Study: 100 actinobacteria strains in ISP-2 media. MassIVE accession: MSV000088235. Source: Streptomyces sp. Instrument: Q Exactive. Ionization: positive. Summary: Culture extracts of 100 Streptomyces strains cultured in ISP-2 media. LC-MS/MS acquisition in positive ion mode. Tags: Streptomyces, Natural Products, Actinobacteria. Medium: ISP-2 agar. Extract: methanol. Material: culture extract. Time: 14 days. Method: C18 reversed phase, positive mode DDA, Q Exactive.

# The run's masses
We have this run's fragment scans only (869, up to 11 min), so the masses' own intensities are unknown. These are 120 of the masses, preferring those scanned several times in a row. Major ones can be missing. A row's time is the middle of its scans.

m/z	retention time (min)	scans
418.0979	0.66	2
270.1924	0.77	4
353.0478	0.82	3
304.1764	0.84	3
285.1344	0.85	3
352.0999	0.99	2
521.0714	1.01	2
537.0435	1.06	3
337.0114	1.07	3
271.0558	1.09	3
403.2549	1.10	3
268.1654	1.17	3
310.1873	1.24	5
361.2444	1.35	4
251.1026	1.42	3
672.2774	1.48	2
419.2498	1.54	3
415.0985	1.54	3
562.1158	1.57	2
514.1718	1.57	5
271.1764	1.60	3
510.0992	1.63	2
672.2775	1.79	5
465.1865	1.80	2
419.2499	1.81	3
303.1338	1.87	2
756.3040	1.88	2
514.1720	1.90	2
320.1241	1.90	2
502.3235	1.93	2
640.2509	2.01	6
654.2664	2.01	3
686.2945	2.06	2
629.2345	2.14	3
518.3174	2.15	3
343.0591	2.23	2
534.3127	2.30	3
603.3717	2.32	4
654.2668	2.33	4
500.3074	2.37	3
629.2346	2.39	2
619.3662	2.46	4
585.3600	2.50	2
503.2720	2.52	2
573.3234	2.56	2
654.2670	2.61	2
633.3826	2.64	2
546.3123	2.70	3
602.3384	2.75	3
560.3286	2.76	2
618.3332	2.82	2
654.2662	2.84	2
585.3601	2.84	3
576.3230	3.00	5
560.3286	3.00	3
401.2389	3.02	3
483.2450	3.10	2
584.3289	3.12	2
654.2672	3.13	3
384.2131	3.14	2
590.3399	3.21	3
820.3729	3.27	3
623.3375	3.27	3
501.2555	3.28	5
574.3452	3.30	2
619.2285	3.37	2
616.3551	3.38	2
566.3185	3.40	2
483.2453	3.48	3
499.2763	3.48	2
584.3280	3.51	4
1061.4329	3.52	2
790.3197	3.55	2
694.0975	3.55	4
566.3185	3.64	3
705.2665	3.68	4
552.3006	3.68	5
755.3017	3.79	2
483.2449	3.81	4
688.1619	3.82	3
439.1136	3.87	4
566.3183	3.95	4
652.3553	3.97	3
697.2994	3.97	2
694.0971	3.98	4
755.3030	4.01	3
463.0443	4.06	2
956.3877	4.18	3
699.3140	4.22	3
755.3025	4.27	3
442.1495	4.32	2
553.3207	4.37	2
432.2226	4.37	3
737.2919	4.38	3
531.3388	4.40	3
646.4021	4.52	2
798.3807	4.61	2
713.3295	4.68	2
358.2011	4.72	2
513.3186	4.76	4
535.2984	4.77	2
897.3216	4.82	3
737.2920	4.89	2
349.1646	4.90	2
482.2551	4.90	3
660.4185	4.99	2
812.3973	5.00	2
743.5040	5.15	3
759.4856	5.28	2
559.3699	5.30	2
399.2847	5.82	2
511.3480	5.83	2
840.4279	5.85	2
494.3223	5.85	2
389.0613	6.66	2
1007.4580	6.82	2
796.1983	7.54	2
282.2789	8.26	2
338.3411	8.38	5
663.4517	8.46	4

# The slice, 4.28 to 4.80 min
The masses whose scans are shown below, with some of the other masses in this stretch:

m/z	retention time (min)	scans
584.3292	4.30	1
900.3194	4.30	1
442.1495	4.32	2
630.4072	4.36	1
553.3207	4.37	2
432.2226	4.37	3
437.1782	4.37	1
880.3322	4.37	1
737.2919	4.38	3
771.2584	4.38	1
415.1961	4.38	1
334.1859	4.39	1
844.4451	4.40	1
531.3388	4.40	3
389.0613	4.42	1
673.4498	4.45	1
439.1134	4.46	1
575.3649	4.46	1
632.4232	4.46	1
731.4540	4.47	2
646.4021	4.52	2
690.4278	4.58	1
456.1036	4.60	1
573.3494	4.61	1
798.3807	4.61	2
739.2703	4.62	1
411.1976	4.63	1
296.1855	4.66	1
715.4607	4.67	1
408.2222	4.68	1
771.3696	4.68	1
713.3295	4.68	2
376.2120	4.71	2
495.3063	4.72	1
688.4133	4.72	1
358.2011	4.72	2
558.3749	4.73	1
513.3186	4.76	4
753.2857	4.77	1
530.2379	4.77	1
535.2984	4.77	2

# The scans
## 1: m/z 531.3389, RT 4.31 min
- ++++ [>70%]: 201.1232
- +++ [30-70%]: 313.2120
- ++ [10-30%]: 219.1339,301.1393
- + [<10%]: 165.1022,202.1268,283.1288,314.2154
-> Likely formula C25H46N4O8 ([M+H]+, ion C25H47N4O8+). Likely class: Fatty Acyls.
Peaks: 313.2120 = C16H29N2O4+; 301.1393 = C13H21N2O6+; 283.1288 = C13H19N2O5+; 219.1339 = C9H19N2O4+; 165.1022 = C9H13N2O+

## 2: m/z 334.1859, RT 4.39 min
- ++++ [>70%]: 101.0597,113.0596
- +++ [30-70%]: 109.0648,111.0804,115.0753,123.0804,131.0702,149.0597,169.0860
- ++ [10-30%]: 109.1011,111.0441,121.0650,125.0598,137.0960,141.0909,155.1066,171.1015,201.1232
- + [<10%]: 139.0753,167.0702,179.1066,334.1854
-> Likely formula C15H24O7 ([M+NH4]+, ion C15H28NO7+).
Peaks: 334.1854 = precursor; 179.1066 = C11H15O2+; 171.1015 = C9H15O3+; 169.0860 = C9H13O3+; 167.0702 = C9H11O3+; 155.1066 = C9H15O2+; 149.0597 = C9H9O2+; 141.0909 = C8H13O2+; 139.0753 = C8H11O2+; 137.0960 = C9H13O+; 131.0702 = C6H11O3+; 125.0598 = C7H9O2+; 123.0804 = C8H11O+; 121.0650 = C8H9O+; 115.0753 = C6H11O2+; 113.0596 = C6H9O2+; 111.0804 = C7H11O+; 111.0441 = C6H7O2+; 109.1011 = C8H13+; 109.0648 = C7H9O+; 101.0597 = C5H9O2+

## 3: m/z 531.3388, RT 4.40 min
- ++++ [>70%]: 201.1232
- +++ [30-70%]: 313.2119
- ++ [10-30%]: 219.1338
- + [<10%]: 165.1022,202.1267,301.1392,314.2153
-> Likely formula C25H46N4O8 ([M+H]+, ion C25H47N4O8+). Likely class: Fatty Acyls.
Peaks: 313.2119 = C16H29N2O4+; 301.1392 = C13H21N2O6+; 219.1338 = C9H19N2O4+; 165.1022 = C9H13N2O+

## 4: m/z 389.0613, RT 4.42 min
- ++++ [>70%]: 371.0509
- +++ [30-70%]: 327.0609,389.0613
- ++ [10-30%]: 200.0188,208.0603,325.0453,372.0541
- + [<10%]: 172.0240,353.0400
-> Likely formula C17H12N2O9 ([M+H]+, ion C17H13N2O9+). Likely class: Coumarins and derivatives.
Peaks: 389.0613 = precursor; 371.0509 = C17H11N2O8+ loss of H2O; 353.0400 = C17H9N2O7+ loss of 2 H2O; 327.0609 = C16H11N2O6+ loss of CH2O3; 325.0453 = C16H9N2O6+ loss of CH2O2 + H2O; 200.0188 = C7H6NO6+; 172.0240 = C6H6NO5+

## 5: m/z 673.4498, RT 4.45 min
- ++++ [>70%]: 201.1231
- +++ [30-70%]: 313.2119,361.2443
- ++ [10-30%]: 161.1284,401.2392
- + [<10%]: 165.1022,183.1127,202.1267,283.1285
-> Ion formula probably C32H61N6O9+.
Peaks: 401.2392 = C18H33N4O6+; 361.2443 = C16H33N4O5+; 283.1285 = C13H19N2O5+; 183.1127 = C9H15N2O2+; 165.1022 = C9H13N2O+; 161.1284 = C7H17N2O2+

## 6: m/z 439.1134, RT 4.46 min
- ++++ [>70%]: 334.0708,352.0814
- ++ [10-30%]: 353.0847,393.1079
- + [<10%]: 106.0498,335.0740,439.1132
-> Precursor loses CH2O2 to 393.1079. Ranked ion formulas (unconfirmed): C14H23N4O10S+, score 0.42.

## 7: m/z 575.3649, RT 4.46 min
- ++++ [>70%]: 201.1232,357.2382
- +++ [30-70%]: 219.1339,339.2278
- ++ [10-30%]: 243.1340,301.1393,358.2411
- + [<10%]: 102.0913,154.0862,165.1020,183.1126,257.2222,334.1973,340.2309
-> Likely formula C27H50N4O9 ([M+H]+, ion C27H51N4O9+).
Peaks: 357.2382 = C18H33N2O5+; 339.2278 = C18H31N2O4+; 334.1973 = C14H28N3O6+; 301.1393 = C13H21N2O6+; 257.2222 = C14H29N2O2+; 243.1340 = C11H19N2O4+; 219.1339 = C9H19N2O4+; 183.1126 = C9H15N2O2+; 165.1020 = C9H13N2O+; 154.0862 = C8H12NO2+; 102.0913 = C5H12NO+

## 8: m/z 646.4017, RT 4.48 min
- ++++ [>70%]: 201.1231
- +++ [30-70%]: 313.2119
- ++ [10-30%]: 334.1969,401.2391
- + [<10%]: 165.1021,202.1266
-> Likely formula C30H55N5O10 ([M+H]+, ion C30H56N5O10+). Likely class: Fatty Acyls.
Peaks: 334.1969 = C14H28N3O6+; 313.2119 = C16H29N2O4+; 165.1021 = C9H13N2O+

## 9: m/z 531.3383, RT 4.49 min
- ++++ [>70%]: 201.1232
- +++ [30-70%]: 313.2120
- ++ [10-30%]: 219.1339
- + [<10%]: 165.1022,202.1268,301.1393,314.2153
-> Likely formula C25H46N4O8 ([M+H]+, ion C25H47N4O8+). Likely class: Fatty Acyls.
Peaks: 313.2120 = C16H29N2O4+; 301.1393 = C13H21N2O6+; 219.1339 = C9H19N2O4+; 165.1022 = C9H13N2O+

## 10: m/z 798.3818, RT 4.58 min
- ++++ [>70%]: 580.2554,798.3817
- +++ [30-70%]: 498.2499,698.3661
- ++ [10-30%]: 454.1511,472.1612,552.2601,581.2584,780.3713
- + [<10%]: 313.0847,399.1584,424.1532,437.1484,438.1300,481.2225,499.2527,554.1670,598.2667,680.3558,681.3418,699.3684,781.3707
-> Ion formula probably C42H52N7O9+. Another ion of the same compound would help confirm this.
Peaks: 798.3817 = precursor; 780.3713 = C42H50N7O8+ loss of H2O; 698.3661 = C38H48N7O6+; 681.3418 = C38H45N6O6+; 598.2667 = C33H36N5O6+; 554.1670 = C29H24N5O7+; 437.1484 = C27H21N2O4+

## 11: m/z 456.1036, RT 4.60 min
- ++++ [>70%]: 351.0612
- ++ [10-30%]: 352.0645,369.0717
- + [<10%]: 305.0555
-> Ranked ion formulas (unconfirmed): C21H18N3O9+, score 0.49.

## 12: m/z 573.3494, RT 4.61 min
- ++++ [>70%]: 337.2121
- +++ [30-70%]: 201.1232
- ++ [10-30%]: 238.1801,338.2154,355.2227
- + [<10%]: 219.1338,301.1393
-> Ranked ion formulas (unconfirmed): C27H49N4O9+, score 0.16.

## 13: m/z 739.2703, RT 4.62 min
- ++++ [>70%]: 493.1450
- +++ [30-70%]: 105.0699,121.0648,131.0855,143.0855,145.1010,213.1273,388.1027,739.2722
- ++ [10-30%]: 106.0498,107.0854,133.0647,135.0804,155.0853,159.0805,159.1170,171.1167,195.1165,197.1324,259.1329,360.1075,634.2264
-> Fragments with one fitting formula: 171.1167 C13H15+, 159.1170 C12H15+, 155.0853 C12H11+, 145.1010 C11H13+, 143.0855 C11H11+, 131.0855 C10H11+, 121.0648 C8H9O+, 107.0854 C8H11+, 106.0498 C3H8NO3+, 105.0699 C8H9+. Ranked ion formulas (unconfirmed): C37H43N2O14+, score 0.08.

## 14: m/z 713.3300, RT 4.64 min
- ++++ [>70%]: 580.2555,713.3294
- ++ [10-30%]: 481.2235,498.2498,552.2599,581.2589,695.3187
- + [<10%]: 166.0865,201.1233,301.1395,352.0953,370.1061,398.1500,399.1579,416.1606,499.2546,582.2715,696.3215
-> Precursor loses H2O to 695.3187. Ranked ion formulas (unconfirmed): C37H49N2O12+, score 0.14.

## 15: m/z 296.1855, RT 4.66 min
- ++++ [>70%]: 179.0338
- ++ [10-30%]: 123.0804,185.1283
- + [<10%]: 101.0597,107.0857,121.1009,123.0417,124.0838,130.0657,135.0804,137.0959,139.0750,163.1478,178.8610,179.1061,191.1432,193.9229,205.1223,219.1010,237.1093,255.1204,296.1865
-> Ion formula probably C16H26NO4+. Some main peaks are unassigned, so the spectrum may be mixed.

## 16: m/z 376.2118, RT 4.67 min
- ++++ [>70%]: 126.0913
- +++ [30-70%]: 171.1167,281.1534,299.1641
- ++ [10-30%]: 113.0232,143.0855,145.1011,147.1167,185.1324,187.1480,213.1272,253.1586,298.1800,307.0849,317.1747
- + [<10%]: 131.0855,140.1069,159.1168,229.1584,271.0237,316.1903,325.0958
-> Ion formula probably C21H30NO5+.
Peaks: 317.1747 = C19H25O4+ loss of C2H5NO; 316.1903 = C19H26NO3+ loss of C2H4O2; 299.1641 = C19H23O3+ loss of C2H7NO2; 298.1800 = C19H24NO2+ loss of C2H6O3; 281.1534 = C19H21O2+; 253.1586 = C18H21O+; 229.1584 = C16H21O+; 213.1272 = C15H17O+; 187.1480 = C14H19+; 185.1324 = C14H17+; 171.1167 = C13H15+; 159.1168 = C12H15+; 147.1167 = C11H15+; 145.1011 = C11H13+; 143.0855 = C11H11+; 140.1069 = C8H14NO+; 131.0855 = C10H11+; 126.0913 = C7H12NO+; 113.0232 = C5H5O3+

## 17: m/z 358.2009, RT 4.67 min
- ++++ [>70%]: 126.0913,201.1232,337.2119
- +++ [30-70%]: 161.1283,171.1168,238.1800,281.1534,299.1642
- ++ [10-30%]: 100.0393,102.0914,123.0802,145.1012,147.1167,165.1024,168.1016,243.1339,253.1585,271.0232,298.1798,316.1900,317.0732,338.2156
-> The ion is C21H28NO4+.
Peaks: 316.1900 = C19H26NO3+ loss of C2H2O; 299.1642 = C19H23O3+ loss of C2H5NO; 298.1798 = C19H24NO2+ loss of C2H4O2; 281.1534 = C19H21O2+ loss of C2H7NO2; 253.1585 = C18H21O+; 238.1800 = C14H24NO2+; 171.1168 = C13H15+; 168.1016 = C9H14NO2+; 147.1167 = C11H15+; 145.1012 = C11H13+; 126.0913 = C7H12NO+; 123.0802 = C8H11O+; 102.0914 = C5H12NO+; 100.0393 = C4H6NO2+

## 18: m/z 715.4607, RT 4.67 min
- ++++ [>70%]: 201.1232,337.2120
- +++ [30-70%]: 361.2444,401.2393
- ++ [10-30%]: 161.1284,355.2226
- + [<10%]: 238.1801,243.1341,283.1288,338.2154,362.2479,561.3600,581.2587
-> Ion formula probably C34H63N6O10+.
Candidates for C34H62N6O10 [M+H]+, with the chance of each: 38% CCCCCCC(=O)CC(=O)N(O)CCCCCNC(=O)CCC(=O)N(O)CCCCCNC(=O)CCC(=O)N(O)CCCCCNC(C)=O; 62% other
Peaks: 561.3600 = C25H49N6O8+; 361.2444 = C16H33N4O5+; 238.1801 = C14H24NO2+; 161.1284 = C7H17N2O2+

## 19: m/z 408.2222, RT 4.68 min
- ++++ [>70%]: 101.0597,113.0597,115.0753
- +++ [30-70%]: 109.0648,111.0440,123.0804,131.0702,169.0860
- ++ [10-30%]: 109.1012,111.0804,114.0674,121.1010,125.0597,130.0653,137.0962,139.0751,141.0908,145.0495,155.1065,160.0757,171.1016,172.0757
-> Ion formula probably C18H34NO9+.
Peaks: 172.0757 = C11H10NO+; 171.1016 = C9H15O3+; 169.0860 = C9H13O3+; 160.0757 = C10H10NO+; 155.1065 = C9H15O2+; 145.0495 = C6H9O4+; 141.0908 = C8H13O2+; 139.0751 = C8H11O2+; 137.0962 = C9H13O+; 131.0702 = C6H11O3+; 125.0597 = C7H9O2+; 123.0804 = C8H11O+; 121.1010 = C9H13+; 115.0753 = C6H11O2+; 113.0597 = C6H9O2+; 111.0804 = C7H11O+; 111.0440 = C6H7O2+; 109.1012 = C8H13+; 109.0648 = C7H9O+; 101.0597 = C5H9O2+

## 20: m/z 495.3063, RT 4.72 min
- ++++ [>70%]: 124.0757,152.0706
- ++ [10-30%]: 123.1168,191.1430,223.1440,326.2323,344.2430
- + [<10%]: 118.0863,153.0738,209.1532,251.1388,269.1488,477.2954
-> Ion formula probably C26H43N2O7+.
Peaks: 477.2954 = C26H41N2O6+ loss of H2O; 344.2430 = C18H34NO5+; 326.2323 = C18H32NO4+; 269.1488 = C13H21N2O4+; 251.1388 = C13H19N2O3+; 223.1440 = C12H19N2O2+; 209.1532 = C13H21O2+; 191.1430 = C13H19O+; 152.0706 = C8H10NO2+; 124.0757 = C7H10NO+; 123.1168 = C9H15+; 118.0863 = C5H12NO2+

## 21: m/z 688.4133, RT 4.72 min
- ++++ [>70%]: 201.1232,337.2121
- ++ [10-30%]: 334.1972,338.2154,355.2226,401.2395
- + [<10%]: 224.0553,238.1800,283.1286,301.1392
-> Ion formula probably C32H58N5O11+. Another ion of the same compound would help confirm this.
Peaks: 355.2226 = C18H31N2O5+; 337.2121 = C18H29N2O4+; 334.1972 = C14H28N3O6+; 301.1392 = C13H21N2O6+; 283.1286 = C13H19N2O5+; 238.1800 = C14H24NO2+; 224.0553 = C10H10NO5+

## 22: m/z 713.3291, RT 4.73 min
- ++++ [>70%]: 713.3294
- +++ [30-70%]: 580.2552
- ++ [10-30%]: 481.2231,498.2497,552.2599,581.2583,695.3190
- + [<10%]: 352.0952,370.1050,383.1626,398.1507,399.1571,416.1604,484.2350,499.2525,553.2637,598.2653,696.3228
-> Precursor loses H2O to 695.3190. Ranked ion formulas (unconfirmed): C37H49N2O12+, score 0.27.

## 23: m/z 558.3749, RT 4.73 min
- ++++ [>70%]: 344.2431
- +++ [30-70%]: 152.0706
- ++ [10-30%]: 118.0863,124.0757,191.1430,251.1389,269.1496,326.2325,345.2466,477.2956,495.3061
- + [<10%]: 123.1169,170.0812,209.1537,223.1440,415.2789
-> Ion formula probably C28H52N3O8+.
Peaks: 495.3061 = C26H43N2O7+; 477.2956 = C26H41N2O6+; 415.2789 = C21H39N2O6+; 344.2431 = C18H34NO5+; 326.2325 = C18H32NO4+; 269.1496 = C13H21N2O4+; 251.1389 = C13H19N2O3+; 223.1440 = C12H19N2O2+; 209.1537 = C13H21O2+; 191.1430 = C13H19O+; 170.0812 = C8H12NO3+; 152.0706 = C8H10NO2+; 124.0757 = C7H10NO+; 123.1169 = C9H15+; 118.0863 = C5H12NO2+

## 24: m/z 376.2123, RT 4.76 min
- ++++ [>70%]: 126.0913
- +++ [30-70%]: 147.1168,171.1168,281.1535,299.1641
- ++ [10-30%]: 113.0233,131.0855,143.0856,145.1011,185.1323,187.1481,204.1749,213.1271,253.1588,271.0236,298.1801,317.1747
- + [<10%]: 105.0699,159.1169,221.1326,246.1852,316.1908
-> Ion formula probably C21H30NO5+.
Peaks: 317.1747 = C19H25O4+ loss of C2H5NO; 316.1908 = C19H26NO3+ loss of C2H4O2; 299.1641 = C19H23O3+ loss of C2H7NO2; 298.1801 = C19H24NO2+ loss of C2H6O3; 281.1535 = C19H21O2+; 253.1588 = C18H21O+; 246.1852 = C16H24NO+; 213.1271 = C15H17O+; 204.1749 = C14H22N+; 187.1481 = C14H19+; 185.1323 = C14H17+; 171.1168 = C13H15+; 159.1169 = C12H15+; 147.1168 = C11H15+; 145.1011 = C11H13+; 143.0856 = C11H11+; 131.0855 = C10H11+; 126.0913 = C7H12NO+; 113.0233 = C5H5O3+; 105.0699 = C8H9+

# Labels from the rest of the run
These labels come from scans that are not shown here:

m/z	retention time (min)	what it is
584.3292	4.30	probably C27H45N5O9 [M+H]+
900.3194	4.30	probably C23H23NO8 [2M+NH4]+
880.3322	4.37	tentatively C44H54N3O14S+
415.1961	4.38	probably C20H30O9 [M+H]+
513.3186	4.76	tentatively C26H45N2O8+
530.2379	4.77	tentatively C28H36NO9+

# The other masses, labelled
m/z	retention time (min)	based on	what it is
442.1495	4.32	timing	probably [M+H]+ of the molecule that gives 900.3194 (C23H23NO8)
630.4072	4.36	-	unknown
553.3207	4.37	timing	probably [M+Na]+ of the molecule that gives 531.3388 (C25H46N4O8)
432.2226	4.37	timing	probably [M+NH4]+ of the molecule that gives 415.1961 (C20H30O9)
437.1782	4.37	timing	probably [M+Na]+ of the molecule that gives 415.1961 (C20H30O9)
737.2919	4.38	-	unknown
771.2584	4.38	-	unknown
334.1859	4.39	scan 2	probably C15H24O7 [M+NH4]+
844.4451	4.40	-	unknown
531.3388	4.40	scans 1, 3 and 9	probably C25H46N4O8 [M+H]+
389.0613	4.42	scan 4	probably C17H12N2O9 [M+H]+
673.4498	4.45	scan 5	tentatively C32H61N6O9+
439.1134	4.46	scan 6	unknown
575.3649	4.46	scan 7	probably C27H50N4O9 [M+H]+
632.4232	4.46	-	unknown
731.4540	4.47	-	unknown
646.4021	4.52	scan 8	probably C30H55N5O10 [M+H]+
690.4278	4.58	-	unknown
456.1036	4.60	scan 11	unknown
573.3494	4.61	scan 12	unknown
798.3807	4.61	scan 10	tentatively C42H52N7O9+
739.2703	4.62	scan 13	unknown
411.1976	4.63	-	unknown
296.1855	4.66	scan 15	tentatively C16H26NO4+ (the spectrum may be mixed)
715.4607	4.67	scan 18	tentatively C34H63N6O10+
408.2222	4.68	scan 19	tentatively C18H34NO9+
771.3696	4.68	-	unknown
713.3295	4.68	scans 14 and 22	unknown
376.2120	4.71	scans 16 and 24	tentatively C21H30NO5+
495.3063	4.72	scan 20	tentatively C26H43N2O7+
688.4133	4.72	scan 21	tentatively C32H58N5O11+
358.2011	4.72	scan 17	C21H28NO4+
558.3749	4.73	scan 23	tentatively C28H52N3O8+
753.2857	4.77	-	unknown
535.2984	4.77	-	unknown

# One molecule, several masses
- At 4.30 min, 2 masses probably come from one molecule, C23H23NO8: 900.3194 [2M+NH4]+ and 442.1495 [M+H]+.
- At 4.38 min, 3 masses probably come from one molecule, C20H30O9: 415.1961 [M+H]+, 437.1782 [M+Na]+ and 432.2226 [M+NH4]+.
- At 4.40 min, 2 masses probably come from one molecule, C25H46N4O8: 531.3388 [M+H]+ and 553.3207 [M+Na]+.